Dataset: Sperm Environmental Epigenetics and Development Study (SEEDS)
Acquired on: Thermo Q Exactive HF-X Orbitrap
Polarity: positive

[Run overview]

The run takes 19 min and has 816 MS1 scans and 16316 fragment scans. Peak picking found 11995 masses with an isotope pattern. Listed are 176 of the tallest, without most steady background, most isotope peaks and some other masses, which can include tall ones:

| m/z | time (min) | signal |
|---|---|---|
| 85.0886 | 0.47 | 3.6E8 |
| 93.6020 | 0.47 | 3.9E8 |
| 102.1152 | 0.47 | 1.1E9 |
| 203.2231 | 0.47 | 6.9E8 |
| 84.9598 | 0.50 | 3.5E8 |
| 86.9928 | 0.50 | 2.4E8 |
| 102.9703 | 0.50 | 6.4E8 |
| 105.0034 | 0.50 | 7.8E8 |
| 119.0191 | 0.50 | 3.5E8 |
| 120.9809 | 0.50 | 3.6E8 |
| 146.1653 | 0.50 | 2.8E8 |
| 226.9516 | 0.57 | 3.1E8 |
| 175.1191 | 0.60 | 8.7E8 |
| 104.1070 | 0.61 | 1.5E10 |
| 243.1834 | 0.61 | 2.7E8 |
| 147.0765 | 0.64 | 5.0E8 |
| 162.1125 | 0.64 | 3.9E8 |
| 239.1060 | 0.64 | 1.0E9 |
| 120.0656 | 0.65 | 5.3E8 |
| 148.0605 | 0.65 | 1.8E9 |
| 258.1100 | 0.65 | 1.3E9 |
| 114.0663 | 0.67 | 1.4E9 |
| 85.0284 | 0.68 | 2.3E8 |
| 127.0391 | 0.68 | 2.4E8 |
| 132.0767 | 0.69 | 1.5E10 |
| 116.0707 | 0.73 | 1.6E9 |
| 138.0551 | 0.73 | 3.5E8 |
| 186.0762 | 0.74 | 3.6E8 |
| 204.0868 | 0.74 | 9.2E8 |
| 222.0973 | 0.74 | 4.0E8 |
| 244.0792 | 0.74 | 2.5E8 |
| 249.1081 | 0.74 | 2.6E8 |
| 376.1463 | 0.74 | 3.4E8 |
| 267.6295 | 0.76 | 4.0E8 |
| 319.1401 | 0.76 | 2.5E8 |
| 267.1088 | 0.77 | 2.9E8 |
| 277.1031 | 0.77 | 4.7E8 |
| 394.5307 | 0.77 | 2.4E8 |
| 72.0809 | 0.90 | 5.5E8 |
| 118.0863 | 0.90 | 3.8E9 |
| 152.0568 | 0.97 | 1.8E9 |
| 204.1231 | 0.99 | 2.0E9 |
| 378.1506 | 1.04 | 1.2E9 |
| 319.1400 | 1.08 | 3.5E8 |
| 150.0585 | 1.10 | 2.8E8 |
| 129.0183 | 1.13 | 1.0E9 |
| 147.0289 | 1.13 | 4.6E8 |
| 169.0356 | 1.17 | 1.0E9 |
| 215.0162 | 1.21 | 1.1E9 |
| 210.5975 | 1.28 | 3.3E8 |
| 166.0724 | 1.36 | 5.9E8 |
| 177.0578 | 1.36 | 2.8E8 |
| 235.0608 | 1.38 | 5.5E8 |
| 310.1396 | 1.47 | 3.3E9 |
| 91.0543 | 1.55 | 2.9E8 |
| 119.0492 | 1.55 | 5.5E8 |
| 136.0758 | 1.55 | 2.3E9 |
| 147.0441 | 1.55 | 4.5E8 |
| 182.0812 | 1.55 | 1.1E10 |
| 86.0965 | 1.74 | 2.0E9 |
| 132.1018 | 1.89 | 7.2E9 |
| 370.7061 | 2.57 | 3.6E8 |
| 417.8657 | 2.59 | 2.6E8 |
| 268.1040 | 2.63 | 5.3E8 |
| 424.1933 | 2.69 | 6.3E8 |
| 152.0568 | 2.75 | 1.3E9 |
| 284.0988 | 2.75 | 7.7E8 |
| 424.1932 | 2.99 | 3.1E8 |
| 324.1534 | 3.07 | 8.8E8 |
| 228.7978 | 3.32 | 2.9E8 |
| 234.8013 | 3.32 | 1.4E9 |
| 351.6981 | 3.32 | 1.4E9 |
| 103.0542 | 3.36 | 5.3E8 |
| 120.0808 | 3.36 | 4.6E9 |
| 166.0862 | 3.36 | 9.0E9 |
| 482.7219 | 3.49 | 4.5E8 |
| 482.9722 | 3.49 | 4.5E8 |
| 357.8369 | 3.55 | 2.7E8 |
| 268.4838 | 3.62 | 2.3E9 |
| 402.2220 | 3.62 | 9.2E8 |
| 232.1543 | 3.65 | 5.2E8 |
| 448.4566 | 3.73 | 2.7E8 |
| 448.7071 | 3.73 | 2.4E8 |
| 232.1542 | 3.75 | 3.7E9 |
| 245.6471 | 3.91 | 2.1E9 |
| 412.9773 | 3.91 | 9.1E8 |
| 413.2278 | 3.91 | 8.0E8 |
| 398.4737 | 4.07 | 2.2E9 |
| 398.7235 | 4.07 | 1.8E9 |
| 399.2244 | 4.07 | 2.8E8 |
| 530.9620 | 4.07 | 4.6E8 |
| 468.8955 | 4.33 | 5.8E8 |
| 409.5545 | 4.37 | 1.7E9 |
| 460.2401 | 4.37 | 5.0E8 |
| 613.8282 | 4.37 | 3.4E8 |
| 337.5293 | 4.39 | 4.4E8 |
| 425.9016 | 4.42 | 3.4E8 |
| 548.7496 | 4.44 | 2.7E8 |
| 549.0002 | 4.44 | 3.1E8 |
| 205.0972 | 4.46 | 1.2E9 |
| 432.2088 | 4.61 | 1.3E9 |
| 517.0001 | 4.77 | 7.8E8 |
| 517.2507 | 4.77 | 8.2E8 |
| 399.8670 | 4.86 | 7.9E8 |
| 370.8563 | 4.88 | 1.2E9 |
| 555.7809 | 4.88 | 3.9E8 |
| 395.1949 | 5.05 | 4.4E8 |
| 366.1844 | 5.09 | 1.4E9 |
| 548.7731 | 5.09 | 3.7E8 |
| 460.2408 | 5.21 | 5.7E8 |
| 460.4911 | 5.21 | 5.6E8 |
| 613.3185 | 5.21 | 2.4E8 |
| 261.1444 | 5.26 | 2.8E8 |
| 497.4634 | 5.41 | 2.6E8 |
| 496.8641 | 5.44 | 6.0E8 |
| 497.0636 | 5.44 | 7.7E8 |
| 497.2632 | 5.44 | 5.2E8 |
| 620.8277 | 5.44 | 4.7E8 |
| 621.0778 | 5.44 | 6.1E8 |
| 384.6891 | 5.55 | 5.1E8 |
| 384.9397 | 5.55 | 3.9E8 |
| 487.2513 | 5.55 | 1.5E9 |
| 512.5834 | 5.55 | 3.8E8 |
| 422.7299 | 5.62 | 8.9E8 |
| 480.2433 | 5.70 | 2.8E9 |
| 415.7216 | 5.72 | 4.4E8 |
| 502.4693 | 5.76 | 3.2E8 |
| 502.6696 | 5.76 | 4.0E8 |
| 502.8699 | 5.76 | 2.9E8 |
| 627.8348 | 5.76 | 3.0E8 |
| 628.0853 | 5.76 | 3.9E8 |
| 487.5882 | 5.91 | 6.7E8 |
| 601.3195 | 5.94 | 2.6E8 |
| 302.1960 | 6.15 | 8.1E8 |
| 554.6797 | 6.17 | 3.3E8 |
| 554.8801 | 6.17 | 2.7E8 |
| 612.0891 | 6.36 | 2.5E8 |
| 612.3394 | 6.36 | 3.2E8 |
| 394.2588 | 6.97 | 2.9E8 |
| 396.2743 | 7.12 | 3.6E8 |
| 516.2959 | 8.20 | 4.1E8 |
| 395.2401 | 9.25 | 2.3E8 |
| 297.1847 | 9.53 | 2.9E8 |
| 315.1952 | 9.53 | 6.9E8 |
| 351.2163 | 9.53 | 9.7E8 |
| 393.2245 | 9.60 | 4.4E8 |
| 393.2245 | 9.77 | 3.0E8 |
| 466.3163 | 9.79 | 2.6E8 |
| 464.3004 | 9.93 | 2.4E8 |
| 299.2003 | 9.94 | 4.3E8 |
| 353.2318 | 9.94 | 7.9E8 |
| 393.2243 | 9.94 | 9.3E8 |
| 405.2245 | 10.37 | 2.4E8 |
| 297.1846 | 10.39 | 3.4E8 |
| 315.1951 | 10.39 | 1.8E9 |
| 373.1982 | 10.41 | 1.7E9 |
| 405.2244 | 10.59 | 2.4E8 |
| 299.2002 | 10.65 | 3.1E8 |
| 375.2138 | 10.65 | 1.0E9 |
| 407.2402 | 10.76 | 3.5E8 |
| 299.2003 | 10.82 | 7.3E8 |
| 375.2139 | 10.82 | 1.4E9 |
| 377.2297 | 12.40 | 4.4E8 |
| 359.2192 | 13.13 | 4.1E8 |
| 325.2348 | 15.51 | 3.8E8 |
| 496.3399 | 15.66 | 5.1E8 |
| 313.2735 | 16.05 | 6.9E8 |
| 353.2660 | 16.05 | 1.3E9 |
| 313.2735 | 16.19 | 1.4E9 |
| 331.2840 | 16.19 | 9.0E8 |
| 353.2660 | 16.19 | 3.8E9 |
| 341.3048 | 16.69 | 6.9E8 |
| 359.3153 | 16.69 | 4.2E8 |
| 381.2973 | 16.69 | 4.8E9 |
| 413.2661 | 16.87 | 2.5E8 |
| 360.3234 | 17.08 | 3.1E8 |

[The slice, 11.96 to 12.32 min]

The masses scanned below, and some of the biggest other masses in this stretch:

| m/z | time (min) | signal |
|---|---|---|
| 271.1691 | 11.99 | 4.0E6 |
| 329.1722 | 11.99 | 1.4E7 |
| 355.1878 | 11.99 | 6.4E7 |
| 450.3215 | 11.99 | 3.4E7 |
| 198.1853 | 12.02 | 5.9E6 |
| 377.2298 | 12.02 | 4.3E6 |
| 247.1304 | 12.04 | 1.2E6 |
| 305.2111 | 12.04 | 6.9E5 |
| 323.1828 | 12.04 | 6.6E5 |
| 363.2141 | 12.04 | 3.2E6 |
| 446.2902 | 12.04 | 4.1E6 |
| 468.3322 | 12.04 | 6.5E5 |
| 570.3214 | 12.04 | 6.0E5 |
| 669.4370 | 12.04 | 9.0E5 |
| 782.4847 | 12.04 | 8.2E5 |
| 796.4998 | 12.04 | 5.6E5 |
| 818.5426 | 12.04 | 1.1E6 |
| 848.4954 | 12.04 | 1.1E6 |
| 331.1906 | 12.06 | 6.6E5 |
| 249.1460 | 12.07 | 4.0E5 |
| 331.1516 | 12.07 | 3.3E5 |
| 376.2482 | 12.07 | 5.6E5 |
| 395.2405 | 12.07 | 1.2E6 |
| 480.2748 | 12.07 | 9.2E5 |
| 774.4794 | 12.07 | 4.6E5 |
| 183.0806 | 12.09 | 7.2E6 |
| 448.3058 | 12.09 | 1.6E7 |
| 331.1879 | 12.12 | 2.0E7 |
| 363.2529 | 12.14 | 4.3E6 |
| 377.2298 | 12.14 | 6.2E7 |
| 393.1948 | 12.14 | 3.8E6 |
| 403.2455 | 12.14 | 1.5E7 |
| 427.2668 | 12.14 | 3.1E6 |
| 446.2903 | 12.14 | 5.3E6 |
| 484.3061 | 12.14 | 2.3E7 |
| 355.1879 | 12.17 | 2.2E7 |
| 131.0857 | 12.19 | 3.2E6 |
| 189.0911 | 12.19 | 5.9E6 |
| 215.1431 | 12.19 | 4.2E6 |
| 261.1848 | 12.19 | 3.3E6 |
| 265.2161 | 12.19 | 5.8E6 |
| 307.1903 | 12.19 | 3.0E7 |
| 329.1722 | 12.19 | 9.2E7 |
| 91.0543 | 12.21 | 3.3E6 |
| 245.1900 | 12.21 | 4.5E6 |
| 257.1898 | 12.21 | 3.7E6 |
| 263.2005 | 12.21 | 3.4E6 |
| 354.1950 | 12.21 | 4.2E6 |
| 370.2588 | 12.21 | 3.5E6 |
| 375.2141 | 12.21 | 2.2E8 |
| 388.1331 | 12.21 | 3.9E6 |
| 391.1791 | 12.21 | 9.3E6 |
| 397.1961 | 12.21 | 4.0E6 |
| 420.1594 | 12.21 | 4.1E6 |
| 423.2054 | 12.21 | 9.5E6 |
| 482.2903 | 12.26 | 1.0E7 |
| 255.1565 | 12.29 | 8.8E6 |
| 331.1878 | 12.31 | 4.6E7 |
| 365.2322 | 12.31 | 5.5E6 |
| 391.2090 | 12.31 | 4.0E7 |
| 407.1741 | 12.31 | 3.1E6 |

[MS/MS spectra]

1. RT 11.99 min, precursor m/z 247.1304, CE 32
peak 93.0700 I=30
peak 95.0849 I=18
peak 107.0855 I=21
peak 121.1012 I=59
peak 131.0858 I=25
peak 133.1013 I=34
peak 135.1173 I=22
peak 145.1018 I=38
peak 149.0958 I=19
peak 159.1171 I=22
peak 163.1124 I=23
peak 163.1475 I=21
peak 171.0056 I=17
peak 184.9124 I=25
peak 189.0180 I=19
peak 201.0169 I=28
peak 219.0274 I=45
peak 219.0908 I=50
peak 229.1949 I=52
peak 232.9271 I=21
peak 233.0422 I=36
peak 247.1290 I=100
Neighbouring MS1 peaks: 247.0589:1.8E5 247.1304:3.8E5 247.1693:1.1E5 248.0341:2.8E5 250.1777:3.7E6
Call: Ion formula probably C11H15N6O+. The call may need more than this one scan. The spectrum may be mixed.

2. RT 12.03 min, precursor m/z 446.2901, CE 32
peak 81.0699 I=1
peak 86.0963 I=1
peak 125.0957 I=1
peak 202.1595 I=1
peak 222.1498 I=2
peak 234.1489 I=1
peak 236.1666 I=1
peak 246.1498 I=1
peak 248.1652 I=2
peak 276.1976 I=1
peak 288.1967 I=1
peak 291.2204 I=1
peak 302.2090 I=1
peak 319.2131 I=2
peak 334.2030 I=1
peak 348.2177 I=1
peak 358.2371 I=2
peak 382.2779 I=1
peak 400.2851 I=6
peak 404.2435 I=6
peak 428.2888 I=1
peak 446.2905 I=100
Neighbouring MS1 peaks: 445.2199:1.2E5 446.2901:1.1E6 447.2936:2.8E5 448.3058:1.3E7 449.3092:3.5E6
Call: Composition C26H40NO5+; not identified further.
Peak formulas, by exact mass:
  81.0699 = C6H9+
  86.0963 = C5H12N+
  125.0957 = C8H13O+
  202.1595 = C14H20N+
  222.1498 = C13H20NO2+
  234.1489 = C14H20NO2+
  246.1498 = C15H20NO2+
  248.1652 = C15H22NO2+
  288.1967 = C18H26NO2+
  291.2204 = C18H29NO2+•
  348.2177 = C20H30NO4+ (C6H10O lost)
  358.2371 = C22H32NO3+ (C4H8O2 lost)
  400.2851 = C25H38NO3+ (CH2O2 lost)
  404.2435 = C23H34NO5+ (C3H6 lost)
  446.2905 = C26H40NO5+ precursor

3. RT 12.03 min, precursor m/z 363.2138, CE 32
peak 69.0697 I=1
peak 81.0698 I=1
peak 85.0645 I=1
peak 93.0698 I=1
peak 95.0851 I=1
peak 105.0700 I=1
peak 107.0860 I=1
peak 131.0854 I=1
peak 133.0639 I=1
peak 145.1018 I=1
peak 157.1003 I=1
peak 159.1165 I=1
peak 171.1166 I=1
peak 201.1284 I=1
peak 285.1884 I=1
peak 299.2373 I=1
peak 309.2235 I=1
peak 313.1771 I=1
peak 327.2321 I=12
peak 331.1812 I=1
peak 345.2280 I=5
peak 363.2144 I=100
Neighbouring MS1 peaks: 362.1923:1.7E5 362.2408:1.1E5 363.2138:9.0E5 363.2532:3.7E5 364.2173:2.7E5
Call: By mass alone: 171.1166 C13H15+, 159.1165 C12H15+, 145.1018 C11H13+, 131.0854 C10H11+, 107.0860 C8H11+, 105.0700 C8H9+, 95.0851 C7H11+, 93.0698 C7H9+, 85.0645 C5H9O+, 81.0698 C6H9+, 69.0697 C5H9+.

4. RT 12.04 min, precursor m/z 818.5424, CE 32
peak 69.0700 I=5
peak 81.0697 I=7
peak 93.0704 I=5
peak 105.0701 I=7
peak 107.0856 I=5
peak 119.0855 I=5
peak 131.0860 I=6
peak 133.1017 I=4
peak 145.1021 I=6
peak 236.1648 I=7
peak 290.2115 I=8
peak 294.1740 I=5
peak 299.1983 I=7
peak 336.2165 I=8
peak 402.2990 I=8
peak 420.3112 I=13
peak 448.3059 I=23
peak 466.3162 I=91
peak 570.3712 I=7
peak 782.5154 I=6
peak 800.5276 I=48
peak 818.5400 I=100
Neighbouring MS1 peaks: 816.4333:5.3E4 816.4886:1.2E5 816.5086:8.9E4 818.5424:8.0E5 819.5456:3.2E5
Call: By mass alone: 131.0860 C10H11+, 119.0855 C9H11+, 107.0856 C8H11+, 105.0701 C8H9+, 93.0704 C7H9+, 81.0697 C6H9+, 69.0700 C5H9+.

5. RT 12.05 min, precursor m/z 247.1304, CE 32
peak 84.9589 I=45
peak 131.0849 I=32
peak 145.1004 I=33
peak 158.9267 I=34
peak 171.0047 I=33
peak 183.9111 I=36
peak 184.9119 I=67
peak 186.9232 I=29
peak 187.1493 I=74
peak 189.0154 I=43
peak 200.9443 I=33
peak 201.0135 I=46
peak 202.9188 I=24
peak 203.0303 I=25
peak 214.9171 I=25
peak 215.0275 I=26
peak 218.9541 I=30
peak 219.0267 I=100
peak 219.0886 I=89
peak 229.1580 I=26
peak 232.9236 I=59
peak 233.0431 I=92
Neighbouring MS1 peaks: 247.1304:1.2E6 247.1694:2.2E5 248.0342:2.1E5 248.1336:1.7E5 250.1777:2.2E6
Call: Not annotated.

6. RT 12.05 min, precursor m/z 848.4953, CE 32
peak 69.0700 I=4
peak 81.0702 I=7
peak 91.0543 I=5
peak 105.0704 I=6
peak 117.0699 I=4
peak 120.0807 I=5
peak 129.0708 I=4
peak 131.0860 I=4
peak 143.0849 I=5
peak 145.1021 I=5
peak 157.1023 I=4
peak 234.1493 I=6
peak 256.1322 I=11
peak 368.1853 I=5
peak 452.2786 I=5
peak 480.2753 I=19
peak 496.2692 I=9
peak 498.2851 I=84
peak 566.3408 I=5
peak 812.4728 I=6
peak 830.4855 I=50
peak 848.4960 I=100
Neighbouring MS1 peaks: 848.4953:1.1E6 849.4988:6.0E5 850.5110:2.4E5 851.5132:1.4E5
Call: Neutral losses: H2O to 830.4855. By mass alone: 131.0860 C10H11+, 120.0807 C8H10N+, 117.0699 C9H9+, 105.0704 C8H9+, 91.0543 C7H7+, 81.0702 C6H9+, 69.0700 C5H9+.

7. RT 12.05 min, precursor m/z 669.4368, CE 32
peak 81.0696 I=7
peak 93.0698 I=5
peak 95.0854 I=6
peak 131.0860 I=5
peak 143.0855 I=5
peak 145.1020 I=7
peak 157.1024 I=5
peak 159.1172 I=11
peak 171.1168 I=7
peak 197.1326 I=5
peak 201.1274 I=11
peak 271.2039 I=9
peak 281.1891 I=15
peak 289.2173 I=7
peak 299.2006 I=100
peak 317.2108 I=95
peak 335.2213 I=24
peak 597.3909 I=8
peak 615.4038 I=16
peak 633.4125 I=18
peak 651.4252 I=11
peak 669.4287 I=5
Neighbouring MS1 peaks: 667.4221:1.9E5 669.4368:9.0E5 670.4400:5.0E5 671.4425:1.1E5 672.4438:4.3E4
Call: Ion formula probably C40H61O8+.
Peak formulas, by exact mass:
  81.0696 = C6H9+
  93.0698 = C7H9+
  95.0854 = C7H11+
  131.0860 = C10H11+
  143.0855 = C11H11+
  145.1020 = C11H13+
  159.1172 = C12H15+
  171.1168 = C13H15+
  197.1326 = C15H17+
  201.1274 = C14H17O+
  289.2173 = C19H29O2+
  299.2006 = C20H27O2+
  317.2108 = C20H29O3+
  335.2213 = C20H31O4+
  615.4038 = C40H55O5+ (3 H2O lost)
  651.4252 = C40H59O7+ (H2O lost)
  669.4287 = C40H61O8+ precursor

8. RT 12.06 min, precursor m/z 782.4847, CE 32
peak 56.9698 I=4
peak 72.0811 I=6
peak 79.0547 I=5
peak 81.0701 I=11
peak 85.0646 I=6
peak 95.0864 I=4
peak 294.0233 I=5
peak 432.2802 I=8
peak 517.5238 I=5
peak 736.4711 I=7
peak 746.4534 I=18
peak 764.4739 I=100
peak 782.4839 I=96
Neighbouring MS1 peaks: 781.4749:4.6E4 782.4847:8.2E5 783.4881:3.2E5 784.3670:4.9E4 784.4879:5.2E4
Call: Neutral losses: H2O to 764.4739. By mass alone: 85.0646 C5H9O+, 81.0701 C6H9+, 72.0811 C4H10N+.

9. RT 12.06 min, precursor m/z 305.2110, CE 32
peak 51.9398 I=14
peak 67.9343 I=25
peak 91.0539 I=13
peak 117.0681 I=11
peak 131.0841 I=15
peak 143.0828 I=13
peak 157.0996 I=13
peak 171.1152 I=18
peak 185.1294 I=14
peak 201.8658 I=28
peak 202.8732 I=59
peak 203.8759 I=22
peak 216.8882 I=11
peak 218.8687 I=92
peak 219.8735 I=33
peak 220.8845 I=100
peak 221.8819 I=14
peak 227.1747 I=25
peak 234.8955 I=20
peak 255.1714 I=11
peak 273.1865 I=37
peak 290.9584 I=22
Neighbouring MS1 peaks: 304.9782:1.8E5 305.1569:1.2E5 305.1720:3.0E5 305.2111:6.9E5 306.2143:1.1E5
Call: Ion formula probably C19H29O3+. This ion alone may not settle the call. Much of the strong signal is not assigned to this ion. The spectrum may be mixed.

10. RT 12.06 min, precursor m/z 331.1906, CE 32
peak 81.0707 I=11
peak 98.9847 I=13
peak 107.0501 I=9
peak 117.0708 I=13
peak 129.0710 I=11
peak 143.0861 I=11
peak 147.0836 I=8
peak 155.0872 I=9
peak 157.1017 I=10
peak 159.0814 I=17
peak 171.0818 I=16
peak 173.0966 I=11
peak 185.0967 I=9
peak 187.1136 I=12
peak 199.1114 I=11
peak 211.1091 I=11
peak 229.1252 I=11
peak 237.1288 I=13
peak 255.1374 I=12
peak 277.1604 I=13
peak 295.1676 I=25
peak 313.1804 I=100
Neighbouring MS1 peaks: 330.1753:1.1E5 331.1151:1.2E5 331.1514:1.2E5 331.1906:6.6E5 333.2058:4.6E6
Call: Neutral losses: H2O to 313.1804. By mass alone: 157.1017 C12H13+, 143.0861 C11H11+.

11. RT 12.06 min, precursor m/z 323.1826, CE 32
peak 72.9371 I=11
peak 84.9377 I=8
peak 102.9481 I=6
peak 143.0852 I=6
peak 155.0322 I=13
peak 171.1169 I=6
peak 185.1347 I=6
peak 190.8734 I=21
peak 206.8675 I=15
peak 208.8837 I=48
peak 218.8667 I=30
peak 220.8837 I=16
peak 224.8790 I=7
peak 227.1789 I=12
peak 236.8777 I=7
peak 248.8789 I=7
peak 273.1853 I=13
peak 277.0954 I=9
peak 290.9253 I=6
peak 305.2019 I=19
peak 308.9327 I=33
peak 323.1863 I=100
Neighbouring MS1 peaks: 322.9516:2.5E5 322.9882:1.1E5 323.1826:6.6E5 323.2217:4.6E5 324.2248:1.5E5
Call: By mass alone: 171.1169 C13H15+, 143.0852 C11H11+. The spectrum may be mixed.

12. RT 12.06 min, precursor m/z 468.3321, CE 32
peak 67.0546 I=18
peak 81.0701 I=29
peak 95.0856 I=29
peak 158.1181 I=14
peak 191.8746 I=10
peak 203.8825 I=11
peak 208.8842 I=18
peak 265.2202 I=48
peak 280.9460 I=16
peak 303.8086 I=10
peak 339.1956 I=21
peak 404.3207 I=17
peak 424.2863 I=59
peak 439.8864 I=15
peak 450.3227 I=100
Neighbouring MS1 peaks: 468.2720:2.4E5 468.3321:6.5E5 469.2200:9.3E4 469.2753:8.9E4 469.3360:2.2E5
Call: Neutral losses: H2O to 450.3227. By mass alone: 158.1181 C8H16NO2+, 95.0856 C7H11+, 81.0701 C6H9+, 67.0546 C5H7+.

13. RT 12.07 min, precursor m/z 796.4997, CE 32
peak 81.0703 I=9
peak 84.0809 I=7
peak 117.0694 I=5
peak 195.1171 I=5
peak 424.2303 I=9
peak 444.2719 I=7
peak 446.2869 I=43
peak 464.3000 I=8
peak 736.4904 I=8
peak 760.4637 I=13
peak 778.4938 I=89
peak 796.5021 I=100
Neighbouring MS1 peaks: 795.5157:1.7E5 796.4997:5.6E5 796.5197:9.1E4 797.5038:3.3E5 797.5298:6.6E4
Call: By mass alone: 84.0809 C5H10N+, 81.0703 C6H9+.

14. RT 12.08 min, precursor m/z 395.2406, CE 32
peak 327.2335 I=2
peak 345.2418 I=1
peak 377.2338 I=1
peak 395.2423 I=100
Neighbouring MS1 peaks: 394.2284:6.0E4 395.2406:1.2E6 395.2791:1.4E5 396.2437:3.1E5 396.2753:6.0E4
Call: Ion formula probably C20H36NaO6+. This ion alone may not settle the call.

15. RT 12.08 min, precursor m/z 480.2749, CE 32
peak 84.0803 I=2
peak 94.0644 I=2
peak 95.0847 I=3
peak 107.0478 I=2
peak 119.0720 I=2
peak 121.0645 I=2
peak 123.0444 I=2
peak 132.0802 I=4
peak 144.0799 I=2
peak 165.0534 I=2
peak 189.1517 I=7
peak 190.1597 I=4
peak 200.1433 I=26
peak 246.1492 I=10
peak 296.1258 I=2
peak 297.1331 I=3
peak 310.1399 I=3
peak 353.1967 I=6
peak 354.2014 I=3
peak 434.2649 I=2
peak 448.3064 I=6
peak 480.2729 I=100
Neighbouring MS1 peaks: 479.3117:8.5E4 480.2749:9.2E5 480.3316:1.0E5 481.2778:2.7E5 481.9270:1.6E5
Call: C29H38NO5+; most likely C29H37NO5 as [M+H]+. No structure assigned.
Peak formulas, by exact mass:
  84.0803 = C5H10N+
  94.0644 = C6H8N+
  95.0847 = C7H11+
  121.0645 = C8H9O+
  123.0444 = C7H7O2+
  132.0802 = C9H10N+
  189.1517 = C13H19N+•
  190.1597 = C13H20N+
  200.1433 = C14H18N+
  246.1492 = C15H20NO2+
  480.2729 = C29H38NO5+ precursor

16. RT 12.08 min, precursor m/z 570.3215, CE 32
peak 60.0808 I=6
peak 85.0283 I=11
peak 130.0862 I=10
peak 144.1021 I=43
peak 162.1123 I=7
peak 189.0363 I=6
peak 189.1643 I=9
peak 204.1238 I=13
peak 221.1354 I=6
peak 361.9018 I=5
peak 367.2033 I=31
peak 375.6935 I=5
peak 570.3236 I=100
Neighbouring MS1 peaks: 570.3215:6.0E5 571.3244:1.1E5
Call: By mass alone: 162.1123 C7H16NO3+, 144.1021 C7H14NO2+, 130.0862 C6H12NO2+, 85.0283 C4H5O2+, 60.0808 C3H10N+. Possible markers: 85.0283 (the acylcarnitine marker).

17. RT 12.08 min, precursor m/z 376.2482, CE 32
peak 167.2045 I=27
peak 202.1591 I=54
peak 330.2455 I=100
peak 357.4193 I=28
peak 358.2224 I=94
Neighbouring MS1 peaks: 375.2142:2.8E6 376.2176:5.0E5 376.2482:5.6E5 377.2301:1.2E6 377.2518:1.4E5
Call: Ion formula probably C22H34NO4+.

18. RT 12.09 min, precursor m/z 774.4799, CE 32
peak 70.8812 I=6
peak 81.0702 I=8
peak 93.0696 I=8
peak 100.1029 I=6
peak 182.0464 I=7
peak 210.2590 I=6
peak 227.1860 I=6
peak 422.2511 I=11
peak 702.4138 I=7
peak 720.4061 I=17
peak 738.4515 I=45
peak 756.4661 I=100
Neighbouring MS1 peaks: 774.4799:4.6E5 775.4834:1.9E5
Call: By mass alone: 93.0696 C7H9+, 81.0702 C6H9+.

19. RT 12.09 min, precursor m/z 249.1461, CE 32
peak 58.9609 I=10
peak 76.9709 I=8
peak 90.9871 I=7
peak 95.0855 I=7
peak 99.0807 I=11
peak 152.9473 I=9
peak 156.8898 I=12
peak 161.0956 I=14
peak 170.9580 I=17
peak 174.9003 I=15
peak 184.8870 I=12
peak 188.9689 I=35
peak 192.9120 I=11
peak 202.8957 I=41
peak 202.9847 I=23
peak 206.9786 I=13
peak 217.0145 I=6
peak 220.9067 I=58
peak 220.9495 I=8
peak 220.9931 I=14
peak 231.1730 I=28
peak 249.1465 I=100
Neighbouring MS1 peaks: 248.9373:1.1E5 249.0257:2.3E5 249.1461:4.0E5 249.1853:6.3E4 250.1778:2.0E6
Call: Likely inorganic or metal-containing ion. The spectrum may be mixed.

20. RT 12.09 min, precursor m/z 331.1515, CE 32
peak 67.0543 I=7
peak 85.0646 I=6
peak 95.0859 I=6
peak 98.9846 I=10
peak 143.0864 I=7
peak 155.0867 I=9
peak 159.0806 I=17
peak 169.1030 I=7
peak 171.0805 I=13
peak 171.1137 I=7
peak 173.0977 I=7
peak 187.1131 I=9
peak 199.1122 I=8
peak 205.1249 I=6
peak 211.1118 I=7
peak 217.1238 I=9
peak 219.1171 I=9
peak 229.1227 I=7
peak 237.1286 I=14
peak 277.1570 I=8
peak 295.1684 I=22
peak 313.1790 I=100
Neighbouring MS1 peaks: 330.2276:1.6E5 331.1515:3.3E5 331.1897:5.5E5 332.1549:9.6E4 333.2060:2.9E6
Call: By mass alone: 95.0859 C7H11+, 85.0646 C5H9O+, 67.0543 C5H7+. The spectrum may be mixed.

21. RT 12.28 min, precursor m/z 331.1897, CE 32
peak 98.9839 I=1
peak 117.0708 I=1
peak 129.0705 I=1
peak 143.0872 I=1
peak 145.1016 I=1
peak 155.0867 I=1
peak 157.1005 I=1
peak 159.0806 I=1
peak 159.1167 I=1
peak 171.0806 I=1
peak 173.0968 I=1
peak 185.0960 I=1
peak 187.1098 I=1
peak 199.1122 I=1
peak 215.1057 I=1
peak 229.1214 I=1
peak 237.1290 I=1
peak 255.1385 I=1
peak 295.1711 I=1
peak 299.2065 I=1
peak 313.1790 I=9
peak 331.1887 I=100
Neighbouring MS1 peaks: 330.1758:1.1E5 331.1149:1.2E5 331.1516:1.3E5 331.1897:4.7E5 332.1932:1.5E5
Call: Tentative formulas, best first: C20H27O4+, score 0.91. Top candidate: [M+H]+ of C20H26O4. If C20H27O4+: assigned product ions: 313.1790 C20H25O3+, 255.1385 C17H19O2+, 199.1122 C14H15O+, 185.0960 C13H13O+, 173.0968 C12H13O+, 171.0806 C12H11O+, 159.1167 C12H15+, 159.0806 C11H11O+, 157.1005 C12H13+, 155.0867 C12H11+, 145.1016 C11H13+, 129.0705 C10H9+, 117.0708 C9H9+. Neutral losses: H2O to 313.1790.

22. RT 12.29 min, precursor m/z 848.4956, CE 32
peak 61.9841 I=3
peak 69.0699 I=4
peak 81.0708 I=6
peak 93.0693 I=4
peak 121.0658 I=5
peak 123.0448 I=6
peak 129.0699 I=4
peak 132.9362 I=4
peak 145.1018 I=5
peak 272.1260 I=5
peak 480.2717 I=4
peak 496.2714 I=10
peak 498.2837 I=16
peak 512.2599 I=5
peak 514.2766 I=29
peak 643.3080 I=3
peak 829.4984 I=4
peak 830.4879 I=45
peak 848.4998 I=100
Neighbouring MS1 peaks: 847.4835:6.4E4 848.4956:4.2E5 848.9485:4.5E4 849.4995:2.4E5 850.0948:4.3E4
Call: Neutral losses: H2O to 830.4879. By mass alone: 145.1018 C11H13+, 129.0699 C10H9+, 69.0699 C5H9+.

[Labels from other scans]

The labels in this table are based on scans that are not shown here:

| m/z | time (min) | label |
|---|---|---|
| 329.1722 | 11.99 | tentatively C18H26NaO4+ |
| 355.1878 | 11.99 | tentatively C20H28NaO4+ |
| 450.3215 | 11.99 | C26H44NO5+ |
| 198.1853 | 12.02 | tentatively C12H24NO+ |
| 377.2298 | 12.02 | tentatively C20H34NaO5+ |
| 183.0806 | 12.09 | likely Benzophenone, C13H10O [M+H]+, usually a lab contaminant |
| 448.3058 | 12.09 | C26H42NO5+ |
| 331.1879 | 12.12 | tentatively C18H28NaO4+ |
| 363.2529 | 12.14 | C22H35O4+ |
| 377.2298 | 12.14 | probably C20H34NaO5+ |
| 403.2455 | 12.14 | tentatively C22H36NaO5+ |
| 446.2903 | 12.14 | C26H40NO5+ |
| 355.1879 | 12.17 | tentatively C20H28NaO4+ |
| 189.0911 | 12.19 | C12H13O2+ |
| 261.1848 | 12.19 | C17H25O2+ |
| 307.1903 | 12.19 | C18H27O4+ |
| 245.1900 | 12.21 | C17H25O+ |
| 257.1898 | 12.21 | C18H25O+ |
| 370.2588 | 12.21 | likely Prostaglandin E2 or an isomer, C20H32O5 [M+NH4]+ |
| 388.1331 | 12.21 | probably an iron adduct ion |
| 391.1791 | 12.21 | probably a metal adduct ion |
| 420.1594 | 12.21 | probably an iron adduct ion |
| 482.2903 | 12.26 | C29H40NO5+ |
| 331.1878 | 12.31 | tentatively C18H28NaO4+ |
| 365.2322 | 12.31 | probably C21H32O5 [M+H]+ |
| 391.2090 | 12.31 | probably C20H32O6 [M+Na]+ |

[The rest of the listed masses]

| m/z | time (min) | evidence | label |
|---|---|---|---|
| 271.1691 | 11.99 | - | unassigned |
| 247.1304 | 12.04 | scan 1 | tentatively C11H15N6O+ (the spectrum may be mixed) |
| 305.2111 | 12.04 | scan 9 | tentatively C19H29O3+ (the spectrum may be mixed) |
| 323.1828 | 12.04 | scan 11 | unassigned |
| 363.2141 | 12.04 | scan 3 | unassigned |
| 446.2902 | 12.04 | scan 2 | C26H40NO5+ |
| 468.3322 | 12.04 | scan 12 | unassigned |
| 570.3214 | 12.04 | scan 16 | unassigned |
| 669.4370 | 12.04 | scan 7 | tentatively C40H61O8+ |
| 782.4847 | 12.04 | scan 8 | unassigned |
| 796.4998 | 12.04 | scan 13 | unassigned |
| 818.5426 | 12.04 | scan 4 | unassigned |
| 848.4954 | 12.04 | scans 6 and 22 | unassigned |
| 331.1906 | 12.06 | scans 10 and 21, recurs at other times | unassigned (perhaps background, or a peak's tail) |
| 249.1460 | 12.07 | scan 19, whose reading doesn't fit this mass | unassigned |
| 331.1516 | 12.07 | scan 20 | unassigned |
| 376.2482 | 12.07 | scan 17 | tentatively C22H34NO4+ |
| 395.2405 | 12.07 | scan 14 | tentatively C20H36NaO6+ |
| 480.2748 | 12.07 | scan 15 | probably C29H37NO5 [M+H]+ |
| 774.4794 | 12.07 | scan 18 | unassigned |
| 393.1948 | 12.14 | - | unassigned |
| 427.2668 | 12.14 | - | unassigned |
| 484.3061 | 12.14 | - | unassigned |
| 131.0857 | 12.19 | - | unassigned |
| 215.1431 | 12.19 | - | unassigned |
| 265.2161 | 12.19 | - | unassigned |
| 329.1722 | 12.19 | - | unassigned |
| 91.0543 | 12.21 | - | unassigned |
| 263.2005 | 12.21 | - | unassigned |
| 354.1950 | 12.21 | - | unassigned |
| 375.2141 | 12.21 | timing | probably [M+Na]+ of the molecule that gives 370.2588 (likely Prostaglandin E2 or an isomer) |
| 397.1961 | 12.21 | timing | probably [M+2Na-H]+ of the molecule that gives 370.2588 (likely Prostaglandin E2 or an isomer) |
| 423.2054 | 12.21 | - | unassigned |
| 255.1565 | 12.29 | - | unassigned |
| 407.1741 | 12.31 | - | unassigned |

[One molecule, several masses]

- At 12.21 min, 3 masses probably come from one molecule, likely Prostaglandin E2 or an isomer (C20H32O5): 370.2588 [M+NH4]+, 375.2141 [M+Na]+ and 397.1961 [M+2Na-H]+.